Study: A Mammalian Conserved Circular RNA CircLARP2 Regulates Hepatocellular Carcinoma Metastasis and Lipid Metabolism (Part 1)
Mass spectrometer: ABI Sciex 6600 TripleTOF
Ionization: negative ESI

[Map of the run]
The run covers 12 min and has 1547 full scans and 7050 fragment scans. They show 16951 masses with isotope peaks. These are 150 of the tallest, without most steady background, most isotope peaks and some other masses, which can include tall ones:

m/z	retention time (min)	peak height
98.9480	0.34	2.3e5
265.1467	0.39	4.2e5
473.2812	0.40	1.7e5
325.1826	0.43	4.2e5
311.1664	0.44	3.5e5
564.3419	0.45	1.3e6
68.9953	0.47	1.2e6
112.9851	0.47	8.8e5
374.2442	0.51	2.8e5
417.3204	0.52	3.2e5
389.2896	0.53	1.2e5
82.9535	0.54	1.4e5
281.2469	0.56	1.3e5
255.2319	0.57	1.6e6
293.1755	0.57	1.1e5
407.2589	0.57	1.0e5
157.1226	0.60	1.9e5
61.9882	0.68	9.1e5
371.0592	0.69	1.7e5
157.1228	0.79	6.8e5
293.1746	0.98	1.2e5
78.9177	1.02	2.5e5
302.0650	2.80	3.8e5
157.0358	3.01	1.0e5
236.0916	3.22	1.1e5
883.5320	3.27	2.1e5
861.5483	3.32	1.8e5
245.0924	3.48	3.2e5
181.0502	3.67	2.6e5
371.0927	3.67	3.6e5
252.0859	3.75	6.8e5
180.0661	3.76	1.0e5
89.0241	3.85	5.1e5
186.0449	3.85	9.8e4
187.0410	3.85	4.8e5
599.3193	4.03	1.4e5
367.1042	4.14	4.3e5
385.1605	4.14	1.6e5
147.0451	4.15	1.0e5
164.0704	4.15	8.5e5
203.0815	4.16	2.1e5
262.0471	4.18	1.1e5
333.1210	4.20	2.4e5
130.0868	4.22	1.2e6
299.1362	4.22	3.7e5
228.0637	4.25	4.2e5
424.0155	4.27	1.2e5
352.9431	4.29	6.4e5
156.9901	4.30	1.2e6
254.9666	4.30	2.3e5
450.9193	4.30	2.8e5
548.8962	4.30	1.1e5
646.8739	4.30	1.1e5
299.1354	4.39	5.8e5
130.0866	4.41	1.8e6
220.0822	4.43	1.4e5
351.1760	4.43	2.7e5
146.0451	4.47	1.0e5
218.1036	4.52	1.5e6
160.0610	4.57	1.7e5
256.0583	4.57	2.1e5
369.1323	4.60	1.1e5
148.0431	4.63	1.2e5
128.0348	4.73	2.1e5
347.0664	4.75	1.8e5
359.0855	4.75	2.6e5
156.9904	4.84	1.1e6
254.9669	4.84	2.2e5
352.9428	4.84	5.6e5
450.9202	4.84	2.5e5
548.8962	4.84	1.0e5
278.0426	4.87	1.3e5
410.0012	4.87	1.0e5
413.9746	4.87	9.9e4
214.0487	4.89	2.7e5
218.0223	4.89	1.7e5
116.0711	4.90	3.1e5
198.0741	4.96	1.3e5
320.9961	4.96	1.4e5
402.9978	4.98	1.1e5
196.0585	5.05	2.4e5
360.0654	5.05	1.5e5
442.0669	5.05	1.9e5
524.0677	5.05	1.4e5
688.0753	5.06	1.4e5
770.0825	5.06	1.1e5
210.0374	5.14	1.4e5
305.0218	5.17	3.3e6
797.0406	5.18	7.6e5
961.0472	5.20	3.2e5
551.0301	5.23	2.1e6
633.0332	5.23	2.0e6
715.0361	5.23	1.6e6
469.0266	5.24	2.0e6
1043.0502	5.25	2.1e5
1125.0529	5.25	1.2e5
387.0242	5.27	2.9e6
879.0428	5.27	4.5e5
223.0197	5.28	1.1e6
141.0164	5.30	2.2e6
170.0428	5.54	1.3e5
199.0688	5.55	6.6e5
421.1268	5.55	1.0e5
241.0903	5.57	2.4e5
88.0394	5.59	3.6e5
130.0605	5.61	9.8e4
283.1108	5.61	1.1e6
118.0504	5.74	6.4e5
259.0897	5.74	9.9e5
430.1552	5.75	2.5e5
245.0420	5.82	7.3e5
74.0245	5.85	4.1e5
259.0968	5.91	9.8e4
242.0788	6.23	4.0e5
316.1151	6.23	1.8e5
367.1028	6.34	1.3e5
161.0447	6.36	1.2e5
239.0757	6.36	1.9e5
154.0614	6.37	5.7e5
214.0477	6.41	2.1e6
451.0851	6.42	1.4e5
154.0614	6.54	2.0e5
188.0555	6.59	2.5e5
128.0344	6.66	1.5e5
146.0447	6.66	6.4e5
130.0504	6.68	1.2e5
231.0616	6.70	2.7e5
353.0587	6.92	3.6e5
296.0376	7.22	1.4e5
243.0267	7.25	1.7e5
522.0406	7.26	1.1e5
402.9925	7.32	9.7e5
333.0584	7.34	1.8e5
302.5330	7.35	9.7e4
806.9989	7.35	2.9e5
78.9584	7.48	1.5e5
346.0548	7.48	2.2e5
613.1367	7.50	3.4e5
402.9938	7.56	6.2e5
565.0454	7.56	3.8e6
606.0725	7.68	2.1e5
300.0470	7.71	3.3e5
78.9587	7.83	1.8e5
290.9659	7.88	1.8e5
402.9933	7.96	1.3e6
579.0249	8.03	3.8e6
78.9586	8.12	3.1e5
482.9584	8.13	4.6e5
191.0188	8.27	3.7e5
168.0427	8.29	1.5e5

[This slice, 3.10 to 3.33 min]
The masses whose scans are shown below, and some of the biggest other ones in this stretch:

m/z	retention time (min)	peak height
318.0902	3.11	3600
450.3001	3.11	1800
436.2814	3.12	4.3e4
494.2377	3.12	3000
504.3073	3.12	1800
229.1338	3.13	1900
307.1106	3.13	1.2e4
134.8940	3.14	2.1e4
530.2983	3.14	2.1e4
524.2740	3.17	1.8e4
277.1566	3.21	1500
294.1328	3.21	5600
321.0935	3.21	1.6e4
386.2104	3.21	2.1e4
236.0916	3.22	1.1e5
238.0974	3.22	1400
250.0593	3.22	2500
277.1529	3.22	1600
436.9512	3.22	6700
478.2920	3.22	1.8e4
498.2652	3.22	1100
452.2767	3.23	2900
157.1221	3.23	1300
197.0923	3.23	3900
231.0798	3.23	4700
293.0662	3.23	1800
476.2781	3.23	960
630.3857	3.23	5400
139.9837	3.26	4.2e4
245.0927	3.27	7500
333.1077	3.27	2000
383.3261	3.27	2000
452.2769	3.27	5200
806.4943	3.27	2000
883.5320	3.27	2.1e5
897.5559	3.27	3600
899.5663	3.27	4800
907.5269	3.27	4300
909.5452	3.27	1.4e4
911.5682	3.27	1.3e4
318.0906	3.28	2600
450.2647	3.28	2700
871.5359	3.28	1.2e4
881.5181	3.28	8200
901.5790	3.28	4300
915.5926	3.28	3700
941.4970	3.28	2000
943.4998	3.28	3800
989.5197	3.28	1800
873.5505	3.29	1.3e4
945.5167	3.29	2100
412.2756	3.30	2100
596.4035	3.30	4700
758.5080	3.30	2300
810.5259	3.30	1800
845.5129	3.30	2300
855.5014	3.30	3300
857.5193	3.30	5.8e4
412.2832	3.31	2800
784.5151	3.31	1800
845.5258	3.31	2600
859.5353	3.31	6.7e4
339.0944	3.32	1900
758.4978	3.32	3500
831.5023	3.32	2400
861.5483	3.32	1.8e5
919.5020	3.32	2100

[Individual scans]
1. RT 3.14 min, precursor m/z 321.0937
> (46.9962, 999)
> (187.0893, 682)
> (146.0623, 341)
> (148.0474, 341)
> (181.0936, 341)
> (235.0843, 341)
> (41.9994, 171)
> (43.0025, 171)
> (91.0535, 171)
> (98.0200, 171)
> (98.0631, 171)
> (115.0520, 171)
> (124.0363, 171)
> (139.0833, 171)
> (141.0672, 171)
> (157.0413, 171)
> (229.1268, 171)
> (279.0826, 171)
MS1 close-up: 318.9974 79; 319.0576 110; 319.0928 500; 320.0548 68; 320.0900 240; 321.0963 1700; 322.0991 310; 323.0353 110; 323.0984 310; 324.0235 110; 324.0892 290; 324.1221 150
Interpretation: Tentatively CSCCC(NC(=O)C(CCSC)NC(C)=O)C(=O)O or a related isomer (C12H22N2O4S2, [M-H]-). Class: Carboxylic acids and derivatives. A better scan would help confirm this.
Annotated peaks:
  41.9994 CNO-
  46.9962 CH3S-
  115.0520 C4H7N2O2-
  141.0672 C6H9N2O2- loss of C6H12O2S2
  146.0623 C9H8NO-
  157.0413 C9H5N2O-
  229.1268 C12H21O2S- loss of N2O2S
  235.0843 C10H19O2S2- loss of C2H2N2O2
  279.0826 C10H19N2O3S2- loss of C2H2O

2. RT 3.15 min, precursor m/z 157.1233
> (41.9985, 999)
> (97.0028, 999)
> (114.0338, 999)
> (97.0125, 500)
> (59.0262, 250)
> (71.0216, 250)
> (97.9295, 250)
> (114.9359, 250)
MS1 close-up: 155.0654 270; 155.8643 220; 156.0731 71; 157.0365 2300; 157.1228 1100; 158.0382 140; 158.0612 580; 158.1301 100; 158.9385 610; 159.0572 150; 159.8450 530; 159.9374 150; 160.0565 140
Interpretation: C9H17O2-; most likely C9H18O2 as [M-H]-. No structure assigned. Much of the strong signal is not assigned to this ion. The spectrum may be mixed.

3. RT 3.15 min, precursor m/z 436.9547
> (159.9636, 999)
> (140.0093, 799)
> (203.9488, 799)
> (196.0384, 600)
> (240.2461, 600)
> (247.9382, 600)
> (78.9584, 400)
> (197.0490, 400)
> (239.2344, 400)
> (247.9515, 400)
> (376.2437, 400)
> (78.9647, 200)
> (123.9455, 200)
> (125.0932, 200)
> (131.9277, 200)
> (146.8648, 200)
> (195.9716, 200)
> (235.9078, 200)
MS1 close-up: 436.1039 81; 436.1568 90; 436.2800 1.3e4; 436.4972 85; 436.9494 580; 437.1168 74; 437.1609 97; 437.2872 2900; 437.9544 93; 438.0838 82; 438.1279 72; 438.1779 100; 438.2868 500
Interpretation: Likely inorganic or metal-containing ion.

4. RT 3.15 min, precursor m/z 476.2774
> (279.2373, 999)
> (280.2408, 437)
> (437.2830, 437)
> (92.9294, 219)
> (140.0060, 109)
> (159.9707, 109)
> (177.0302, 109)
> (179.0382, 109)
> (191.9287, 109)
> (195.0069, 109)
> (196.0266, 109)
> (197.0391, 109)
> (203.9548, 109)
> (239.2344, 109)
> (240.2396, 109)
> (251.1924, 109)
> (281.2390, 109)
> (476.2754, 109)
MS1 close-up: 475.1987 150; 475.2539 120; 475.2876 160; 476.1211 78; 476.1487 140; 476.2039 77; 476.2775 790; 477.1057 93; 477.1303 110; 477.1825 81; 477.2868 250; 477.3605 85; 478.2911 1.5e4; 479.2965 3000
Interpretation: Composition C23H43NO7P-; not identified further.

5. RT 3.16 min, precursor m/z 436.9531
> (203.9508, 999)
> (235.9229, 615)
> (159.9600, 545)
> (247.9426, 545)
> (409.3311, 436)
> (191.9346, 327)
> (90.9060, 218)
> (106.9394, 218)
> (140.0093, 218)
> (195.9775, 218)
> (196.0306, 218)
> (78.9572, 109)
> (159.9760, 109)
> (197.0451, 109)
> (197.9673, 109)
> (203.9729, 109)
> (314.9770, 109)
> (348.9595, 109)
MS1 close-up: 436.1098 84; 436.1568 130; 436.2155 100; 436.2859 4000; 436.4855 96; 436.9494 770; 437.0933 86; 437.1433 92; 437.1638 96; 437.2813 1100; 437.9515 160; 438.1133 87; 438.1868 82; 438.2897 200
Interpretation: Likely inorganic or metal-containing ion. The spectrum may be mixed.

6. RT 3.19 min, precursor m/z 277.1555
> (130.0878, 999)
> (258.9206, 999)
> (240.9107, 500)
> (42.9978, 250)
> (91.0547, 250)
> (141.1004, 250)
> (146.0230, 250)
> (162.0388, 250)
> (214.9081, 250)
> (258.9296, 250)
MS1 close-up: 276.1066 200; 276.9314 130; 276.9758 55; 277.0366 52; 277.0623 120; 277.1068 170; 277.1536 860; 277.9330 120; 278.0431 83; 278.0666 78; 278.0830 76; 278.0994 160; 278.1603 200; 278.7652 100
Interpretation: Composition C15H21N2O3-; not identified further. A better scan would help confirm this. Much of the strong signal is not assigned to this ion.

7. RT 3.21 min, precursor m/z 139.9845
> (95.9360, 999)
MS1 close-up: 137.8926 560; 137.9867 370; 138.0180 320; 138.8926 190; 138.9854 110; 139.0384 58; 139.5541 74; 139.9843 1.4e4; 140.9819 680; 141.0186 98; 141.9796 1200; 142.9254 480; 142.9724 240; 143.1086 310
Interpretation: Ion formula probably C2H6NO2S2-. A better scan would help confirm this. Much of the strong signal is not assigned to this ion.

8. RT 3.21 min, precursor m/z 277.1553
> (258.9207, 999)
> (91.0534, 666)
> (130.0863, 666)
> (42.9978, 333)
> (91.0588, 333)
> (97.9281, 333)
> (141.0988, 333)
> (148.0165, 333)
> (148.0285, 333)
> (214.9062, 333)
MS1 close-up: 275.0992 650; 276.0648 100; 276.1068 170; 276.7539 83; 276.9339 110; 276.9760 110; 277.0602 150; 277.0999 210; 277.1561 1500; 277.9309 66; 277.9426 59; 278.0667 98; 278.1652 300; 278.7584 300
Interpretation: Ion formula probably C15H21N2O3-. A better scan would help confirm this. Much of the strong signal is not assigned to this ion.

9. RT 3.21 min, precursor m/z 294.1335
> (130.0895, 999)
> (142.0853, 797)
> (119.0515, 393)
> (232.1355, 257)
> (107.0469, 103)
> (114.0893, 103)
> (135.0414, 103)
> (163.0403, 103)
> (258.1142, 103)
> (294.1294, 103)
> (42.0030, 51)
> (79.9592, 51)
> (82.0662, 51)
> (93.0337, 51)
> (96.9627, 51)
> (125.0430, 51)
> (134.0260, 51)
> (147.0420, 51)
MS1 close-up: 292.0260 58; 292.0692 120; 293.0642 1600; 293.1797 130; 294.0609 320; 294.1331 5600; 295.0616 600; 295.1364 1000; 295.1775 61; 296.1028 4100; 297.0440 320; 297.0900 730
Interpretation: C15H20NO5-; most likely C15H21NO5 as [M-H]-. No structure assigned. Much of the strong signal is not assigned to this ion.

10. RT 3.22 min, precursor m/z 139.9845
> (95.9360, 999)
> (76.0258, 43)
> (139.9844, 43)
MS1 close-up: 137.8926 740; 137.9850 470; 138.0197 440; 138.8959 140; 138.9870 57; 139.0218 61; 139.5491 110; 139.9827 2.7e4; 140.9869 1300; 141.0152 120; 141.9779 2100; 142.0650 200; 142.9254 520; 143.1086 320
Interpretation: Ion formula probably C2H6NO2S2-. A better scan would help confirm this. Much of the strong signal is not assigned to this ion.

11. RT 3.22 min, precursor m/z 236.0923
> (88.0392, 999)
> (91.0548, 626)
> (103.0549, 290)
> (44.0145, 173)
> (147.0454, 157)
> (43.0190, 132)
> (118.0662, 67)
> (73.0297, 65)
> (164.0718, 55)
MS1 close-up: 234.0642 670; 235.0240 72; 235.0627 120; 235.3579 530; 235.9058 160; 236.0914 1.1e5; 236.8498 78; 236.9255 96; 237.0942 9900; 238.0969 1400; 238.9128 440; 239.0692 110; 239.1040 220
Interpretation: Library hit: N-lactoyl-phenylalanine; C12H15NO4; [M-H]-; OC(=O)C(Cc1ccccc1)NC(=O)C(C)O. Isomers are not excluded. Compound class: Organic acids and derivatives / Carboxylic acids and derivatives.
Annotated peaks:
  43.0190 C2H3O- loss of C10H11NO3
  44.0145 CH2NO- loss of C11H12O3
  73.0297 C3H5O2- loss of C9H9NO2
  88.0392 C3H6NO2- loss of C9H8O2
  91.0548 C7H7- from *Cc1ccccc1
  103.0549 C8H7- loss of C4H7NO4
  118.0662 C8H8N- loss of C4H6O4
  147.0454 C9H7O2- from *C(Cc1ccccc1)C(=O)O
  164.0718 C9H10NO2- from *NC(Cc1ccccc1)C(=O)O

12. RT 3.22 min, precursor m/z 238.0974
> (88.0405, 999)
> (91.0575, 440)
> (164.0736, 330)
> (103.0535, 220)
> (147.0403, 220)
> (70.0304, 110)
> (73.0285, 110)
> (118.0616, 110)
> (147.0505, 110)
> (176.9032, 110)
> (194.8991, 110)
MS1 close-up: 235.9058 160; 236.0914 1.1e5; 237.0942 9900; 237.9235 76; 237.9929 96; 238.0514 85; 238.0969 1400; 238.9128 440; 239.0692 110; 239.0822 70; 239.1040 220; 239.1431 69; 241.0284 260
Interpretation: Fragments with one fitting formula: 88.0405 C3H6NO2-, 73.0285 C3H5O2-, 70.0304 C3H4NO-. No confident formula. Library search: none.

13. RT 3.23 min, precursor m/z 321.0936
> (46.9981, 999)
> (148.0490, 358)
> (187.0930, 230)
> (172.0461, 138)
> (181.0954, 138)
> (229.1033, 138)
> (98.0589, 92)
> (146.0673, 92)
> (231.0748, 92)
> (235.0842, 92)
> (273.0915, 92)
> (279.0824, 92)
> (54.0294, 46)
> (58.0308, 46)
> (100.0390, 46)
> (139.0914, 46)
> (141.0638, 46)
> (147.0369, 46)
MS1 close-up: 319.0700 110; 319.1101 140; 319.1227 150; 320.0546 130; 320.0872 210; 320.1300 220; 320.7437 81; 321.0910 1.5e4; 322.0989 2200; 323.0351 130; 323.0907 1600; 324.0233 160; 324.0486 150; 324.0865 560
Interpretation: Composition C12H21N2O4S2-; not identified further. Much of the strong signal is not assigned to this ion.

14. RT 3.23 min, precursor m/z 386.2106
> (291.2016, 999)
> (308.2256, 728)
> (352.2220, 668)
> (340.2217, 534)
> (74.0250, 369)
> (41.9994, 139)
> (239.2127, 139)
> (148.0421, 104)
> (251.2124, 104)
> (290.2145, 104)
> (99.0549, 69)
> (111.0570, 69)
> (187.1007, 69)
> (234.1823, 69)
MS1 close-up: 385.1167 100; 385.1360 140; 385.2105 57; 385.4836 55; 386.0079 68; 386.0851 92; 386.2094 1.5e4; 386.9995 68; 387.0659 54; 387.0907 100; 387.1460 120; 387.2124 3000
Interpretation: C18H32N3O4S-; most likely C18H33N3O4S as [M-H]-. No structure assigned. Class: Carboxylic acids and derivatives.
Annotated peaks:
  41.9994 CNO-
  74.0250 C2H4NO2-
  99.0549 C4H7N2O-
  111.0570 C5H7N2O-
  234.1823 C10H24N3O3- loss of C8H8OS
  239.2127 C14H27N2O- loss of C4H5NO3S
  251.2124 C15H27N2O- loss of C3H5NO3S
  291.2016 C15H31O3S- loss of C3HN3O
  308.2256 C18H30NO3- loss of H2N2OS
  340.2217 C17H30N3O4- loss of CH2S
  352.2220 C18H30N3O4- loss of H2S

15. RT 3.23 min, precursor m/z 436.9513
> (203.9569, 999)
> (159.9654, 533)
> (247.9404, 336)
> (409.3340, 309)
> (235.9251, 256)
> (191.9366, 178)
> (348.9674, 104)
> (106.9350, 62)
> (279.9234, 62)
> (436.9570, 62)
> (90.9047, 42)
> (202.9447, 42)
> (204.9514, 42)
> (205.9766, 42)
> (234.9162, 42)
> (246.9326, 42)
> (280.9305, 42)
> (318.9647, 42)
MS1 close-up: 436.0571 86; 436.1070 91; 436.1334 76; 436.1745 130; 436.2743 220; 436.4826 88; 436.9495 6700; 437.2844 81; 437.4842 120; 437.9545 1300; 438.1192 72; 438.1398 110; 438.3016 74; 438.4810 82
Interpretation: Likely inorganic or metal-containing ion.

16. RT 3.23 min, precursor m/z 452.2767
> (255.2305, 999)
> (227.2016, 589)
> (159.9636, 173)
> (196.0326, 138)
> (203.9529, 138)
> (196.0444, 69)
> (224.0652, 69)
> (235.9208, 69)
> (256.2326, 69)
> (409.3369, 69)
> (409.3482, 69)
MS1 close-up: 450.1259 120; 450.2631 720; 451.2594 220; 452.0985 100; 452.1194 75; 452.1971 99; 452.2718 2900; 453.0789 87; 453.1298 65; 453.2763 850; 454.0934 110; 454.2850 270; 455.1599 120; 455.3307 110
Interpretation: Likely the lipid LPE 16:0 (C21H44NO7P, [M-H]-).
Annotated peaks:
  227.2016 C14H27O2-
  255.2305 C16H31O2- loss of C5H12NO5P

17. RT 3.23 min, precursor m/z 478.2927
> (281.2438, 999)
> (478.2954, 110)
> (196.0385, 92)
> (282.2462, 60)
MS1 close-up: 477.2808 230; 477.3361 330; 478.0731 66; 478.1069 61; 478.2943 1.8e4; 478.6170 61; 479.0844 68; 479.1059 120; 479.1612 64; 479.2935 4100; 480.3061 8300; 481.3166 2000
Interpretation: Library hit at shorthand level: LPE 18:1 | C23H46NO7P | [M-H]-.

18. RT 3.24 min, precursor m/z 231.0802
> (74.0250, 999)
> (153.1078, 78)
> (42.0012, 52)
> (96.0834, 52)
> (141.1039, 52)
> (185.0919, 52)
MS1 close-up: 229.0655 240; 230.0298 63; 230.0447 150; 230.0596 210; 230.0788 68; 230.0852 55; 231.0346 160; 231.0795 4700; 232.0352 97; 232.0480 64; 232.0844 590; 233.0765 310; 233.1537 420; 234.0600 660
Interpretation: C9H15N2O3S-; most likely C9H16N2O3S as [M-H]-. No structure assigned. Class: Carboxylic acids and derivatives.
Annotated peaks:
  74.0250 C2H4NO2- loss of C7H11NOS
  141.1039 C7H13N2O- loss of C2H2O2S
  185.0919 C8H13N2O3- loss of CH2S
Chance of each structure for C9H16N2O3S [M-H]-:
  CCCC1NC(C(=O)NCC(=O)O)CS1 (in silico) 0.09
  CC(C)C1NC(C(=O)NCC(=O)O)CS1 (in silico) 0.05
  CC1NC(C(=O)NCC(=O)O)C(C)(C)S1 (in silico) 0.03
  not listed 0.83

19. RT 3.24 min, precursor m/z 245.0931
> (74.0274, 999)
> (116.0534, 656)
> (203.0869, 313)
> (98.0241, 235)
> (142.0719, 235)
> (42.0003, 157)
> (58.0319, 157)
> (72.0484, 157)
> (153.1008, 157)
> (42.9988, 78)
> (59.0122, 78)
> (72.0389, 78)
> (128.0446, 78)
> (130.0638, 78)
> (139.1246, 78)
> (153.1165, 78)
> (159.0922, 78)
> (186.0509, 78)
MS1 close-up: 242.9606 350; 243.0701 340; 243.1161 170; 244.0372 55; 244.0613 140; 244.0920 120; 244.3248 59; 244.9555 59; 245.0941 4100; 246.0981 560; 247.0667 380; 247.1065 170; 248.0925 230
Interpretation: Composition C13H13N2O3-; not identified further. A better scan would help confirm this. Much of the strong signal is not assigned to this ion.

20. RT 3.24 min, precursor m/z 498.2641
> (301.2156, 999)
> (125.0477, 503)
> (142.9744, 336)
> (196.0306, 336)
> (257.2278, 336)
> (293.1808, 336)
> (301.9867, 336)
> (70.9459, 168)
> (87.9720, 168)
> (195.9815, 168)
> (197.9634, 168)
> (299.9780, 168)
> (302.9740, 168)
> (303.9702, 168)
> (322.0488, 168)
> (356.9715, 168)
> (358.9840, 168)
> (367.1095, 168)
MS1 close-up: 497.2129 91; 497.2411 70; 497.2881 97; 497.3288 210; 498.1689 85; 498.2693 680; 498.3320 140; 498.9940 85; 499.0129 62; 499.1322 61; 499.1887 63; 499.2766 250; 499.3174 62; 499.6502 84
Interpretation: Tentatively the lipid LPE 20:5 (C25H42NO7P, [M-H]-). A better scan would help confirm this.
Annotated peaks:
  142.9744 CH4O6P-
  257.2278 C19H29-
  301.2156 C20H29O2- loss of C5H12NO5P

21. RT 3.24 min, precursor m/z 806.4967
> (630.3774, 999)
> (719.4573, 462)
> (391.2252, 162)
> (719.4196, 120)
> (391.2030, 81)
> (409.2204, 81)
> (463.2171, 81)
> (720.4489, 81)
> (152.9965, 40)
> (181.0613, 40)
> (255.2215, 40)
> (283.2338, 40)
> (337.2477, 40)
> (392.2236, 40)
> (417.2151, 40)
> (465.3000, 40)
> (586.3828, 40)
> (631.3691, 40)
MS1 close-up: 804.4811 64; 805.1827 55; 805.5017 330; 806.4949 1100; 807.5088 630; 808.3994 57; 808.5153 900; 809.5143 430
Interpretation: Likely the lipid PS 36:3 (C42H76NO10P, [M+Na-2H]-). Another ion of the same compound would help confirm this.

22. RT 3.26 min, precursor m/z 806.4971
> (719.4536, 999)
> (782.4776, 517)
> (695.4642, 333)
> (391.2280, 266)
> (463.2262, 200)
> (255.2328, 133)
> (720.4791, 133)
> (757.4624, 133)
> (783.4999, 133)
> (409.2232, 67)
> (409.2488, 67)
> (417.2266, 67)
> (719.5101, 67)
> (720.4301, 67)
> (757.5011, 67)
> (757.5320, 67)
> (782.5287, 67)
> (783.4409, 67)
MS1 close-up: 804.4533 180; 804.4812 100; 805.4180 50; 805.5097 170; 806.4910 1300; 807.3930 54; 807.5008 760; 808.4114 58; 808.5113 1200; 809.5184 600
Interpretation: Composition C42H74NNaO10P-; not identified further. Another ion of the same compound would help confirm this.

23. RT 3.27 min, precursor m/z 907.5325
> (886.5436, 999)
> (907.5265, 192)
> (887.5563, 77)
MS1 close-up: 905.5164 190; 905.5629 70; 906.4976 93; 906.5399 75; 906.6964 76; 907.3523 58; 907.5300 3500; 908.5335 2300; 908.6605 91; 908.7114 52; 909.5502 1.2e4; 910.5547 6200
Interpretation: Ion formula probably C49H80O13P-. A better scan would help confirm this. Much of the strong signal is not assigned to this ion.

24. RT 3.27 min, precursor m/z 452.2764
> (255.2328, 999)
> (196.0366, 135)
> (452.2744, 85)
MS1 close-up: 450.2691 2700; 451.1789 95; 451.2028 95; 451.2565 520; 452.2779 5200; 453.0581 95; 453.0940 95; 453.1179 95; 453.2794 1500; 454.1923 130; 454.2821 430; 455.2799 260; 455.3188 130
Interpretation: Fragments are those of a lysophosphatidylethanolamine. Mass fits LPE 16:0, C21H44NO7P, as [M-H]-.
Annotated peaks:
  196.0366 C5H11NO5P-
  255.2328 C16H31O2- loss of C5H12NO5P
  452.2744 C21H43NO7P- precursor

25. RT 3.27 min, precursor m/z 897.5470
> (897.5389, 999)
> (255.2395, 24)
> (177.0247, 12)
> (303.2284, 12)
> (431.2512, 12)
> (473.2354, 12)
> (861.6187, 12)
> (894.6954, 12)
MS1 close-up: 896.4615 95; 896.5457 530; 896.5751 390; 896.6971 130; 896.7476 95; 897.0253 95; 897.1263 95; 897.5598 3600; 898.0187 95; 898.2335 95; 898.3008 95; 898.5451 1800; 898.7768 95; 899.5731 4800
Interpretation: Ion formula probably C46H83NaO13P-. Another ion of the same compound would help confirm this.

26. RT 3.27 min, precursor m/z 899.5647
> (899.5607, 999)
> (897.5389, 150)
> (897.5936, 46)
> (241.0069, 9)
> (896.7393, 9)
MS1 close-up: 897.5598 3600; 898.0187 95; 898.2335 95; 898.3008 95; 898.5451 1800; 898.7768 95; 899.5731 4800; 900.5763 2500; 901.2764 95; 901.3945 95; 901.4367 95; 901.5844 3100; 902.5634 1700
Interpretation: Ion formula probably C48H84O13P-.

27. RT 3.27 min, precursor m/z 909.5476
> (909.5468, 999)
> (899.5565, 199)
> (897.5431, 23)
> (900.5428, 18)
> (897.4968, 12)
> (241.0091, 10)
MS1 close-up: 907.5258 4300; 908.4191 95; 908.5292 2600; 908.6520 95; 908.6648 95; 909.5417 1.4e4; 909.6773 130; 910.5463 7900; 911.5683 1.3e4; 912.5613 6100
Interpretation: Ion formula probably C49H82O13P-.

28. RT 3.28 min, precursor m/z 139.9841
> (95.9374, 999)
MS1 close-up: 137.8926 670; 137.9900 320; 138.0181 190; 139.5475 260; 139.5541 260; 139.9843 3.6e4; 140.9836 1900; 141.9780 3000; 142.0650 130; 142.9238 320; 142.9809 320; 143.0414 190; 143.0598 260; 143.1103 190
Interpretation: Ion formula probably C2H6NO2S2-. A better scan would help confirm this. Much of the strong signal is not assigned to this ion.

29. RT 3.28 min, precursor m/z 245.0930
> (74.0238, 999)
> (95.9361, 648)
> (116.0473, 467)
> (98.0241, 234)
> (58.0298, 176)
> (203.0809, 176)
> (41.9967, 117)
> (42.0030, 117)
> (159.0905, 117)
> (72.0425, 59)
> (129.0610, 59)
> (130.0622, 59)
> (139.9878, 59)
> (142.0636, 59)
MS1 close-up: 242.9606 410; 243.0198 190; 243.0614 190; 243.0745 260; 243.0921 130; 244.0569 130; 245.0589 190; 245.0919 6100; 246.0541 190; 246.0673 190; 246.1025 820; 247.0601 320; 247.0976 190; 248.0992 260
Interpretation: [M-H]- of C13H14N2O3, probably N-Acetyltryptophan, CC(=O)NC(Cc1c[nH]c2ccccc12)C(=O)O. Class: Carboxylic acids and derivatives.
Annotated peaks:
  58.0298 C2H4NO- loss of C11H9NO2
  74.0238 C2H4NO2- glycinate
  98.0241 C4H4NO2- loss of C9H9NO
  203.0809 C11H11N2O2- loss of C2H2O
Chance of each structure for C13H14N2O3 [M-H]-:
  N-Acetyltryptophan, CC(=O)NC(Cc1c[nH]c2ccccc12)C(=O)O 0.89
  not listed 0.11

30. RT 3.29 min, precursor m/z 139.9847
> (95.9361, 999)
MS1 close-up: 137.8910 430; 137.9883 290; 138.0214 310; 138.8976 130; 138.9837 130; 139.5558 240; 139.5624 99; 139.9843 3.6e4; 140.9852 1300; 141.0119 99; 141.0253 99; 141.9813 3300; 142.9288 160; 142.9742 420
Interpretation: Composition C2H6NO2S2-; not identified further. A better scan would help confirm this. Much of the strong signal is not assigned to this ion.

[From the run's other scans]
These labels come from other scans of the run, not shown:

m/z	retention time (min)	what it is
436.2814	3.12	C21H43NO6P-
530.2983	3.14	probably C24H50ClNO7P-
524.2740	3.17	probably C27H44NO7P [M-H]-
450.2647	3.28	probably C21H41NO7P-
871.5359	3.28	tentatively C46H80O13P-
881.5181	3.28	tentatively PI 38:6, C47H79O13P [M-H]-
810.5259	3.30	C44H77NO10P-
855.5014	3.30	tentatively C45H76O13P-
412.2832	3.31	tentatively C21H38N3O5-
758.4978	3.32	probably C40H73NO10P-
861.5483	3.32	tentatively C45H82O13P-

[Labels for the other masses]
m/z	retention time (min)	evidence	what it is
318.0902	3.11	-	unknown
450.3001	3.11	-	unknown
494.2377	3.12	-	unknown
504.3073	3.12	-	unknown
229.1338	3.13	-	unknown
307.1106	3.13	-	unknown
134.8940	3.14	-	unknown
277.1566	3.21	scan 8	tentatively C15H21N2O3- (the spectrum may be mixed)
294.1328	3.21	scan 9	probably C15H21NO5 [M-H]- (the spectrum may be mixed)
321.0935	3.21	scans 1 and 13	tentatively CSCCC(NC(=O)C(CCSC)NC(C)=O)C(=O)O or an isomer, C12H22N2O4S2 [M-H]-
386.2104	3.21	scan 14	probably C18H33N3O4S [M-H]-
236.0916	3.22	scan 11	putatively N-lactoyl-phenylalanine, C12H15NO4 [M-H]-
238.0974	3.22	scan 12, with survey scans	probably an isotope peak of 236.0916
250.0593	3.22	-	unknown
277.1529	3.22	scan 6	probably C15H21N2O3- (the spectrum may be mixed)
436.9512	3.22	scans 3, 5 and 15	probably an inorganic or metal-containing ion
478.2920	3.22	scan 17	putatively LPE 18:1, C23H46NO7P [M-H]-
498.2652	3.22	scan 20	tentatively LPE 20:5, C25H42NO7P [M-H]-
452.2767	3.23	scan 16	likely LPE 16:0, C21H44NO7P [M-H]-
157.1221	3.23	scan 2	probably C9H18O2 [M-H]- (the spectrum may be mixed)
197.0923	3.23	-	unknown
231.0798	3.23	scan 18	probably C9H16N2O3S [M-H]-
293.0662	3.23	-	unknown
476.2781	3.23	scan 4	probably C23H43NO7P-
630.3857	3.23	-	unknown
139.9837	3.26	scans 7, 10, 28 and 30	tentatively C2H6NO2S2- (the spectrum may be mixed)
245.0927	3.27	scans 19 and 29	likely N-Acetyltryptophan, C13H14N2O3 [M-H]-
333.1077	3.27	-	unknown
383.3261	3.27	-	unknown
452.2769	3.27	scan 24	LPE 16:0, C21H44NO7P [M-H]-
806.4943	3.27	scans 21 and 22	likely PS 36:3, C42H76NO10P [M+Na-2H]-
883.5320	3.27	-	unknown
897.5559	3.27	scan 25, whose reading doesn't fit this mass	unknown
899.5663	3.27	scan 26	tentatively C48H84O13P-
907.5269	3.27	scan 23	tentatively C49H80O13P- (the spectrum may be mixed)
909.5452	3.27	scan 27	tentatively C49H82O13P-
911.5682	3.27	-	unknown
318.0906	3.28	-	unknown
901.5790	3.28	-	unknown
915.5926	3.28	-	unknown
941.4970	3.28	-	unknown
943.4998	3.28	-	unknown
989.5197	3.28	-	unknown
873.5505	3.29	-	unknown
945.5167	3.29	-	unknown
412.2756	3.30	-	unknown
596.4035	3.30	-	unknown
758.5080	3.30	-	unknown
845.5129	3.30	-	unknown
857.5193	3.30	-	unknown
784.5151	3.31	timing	probably [M-H]- of the molecule that gives 806.4943 (likely PS 36:3)
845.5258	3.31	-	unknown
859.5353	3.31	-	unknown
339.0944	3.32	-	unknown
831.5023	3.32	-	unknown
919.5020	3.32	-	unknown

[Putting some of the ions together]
- At 3.27 min, 2 masses probably come from one molecule, likely PS 36:3 (C42H76NO10P): 806.4943 [M+Na-2H]- and 784.5151 [M-H]-.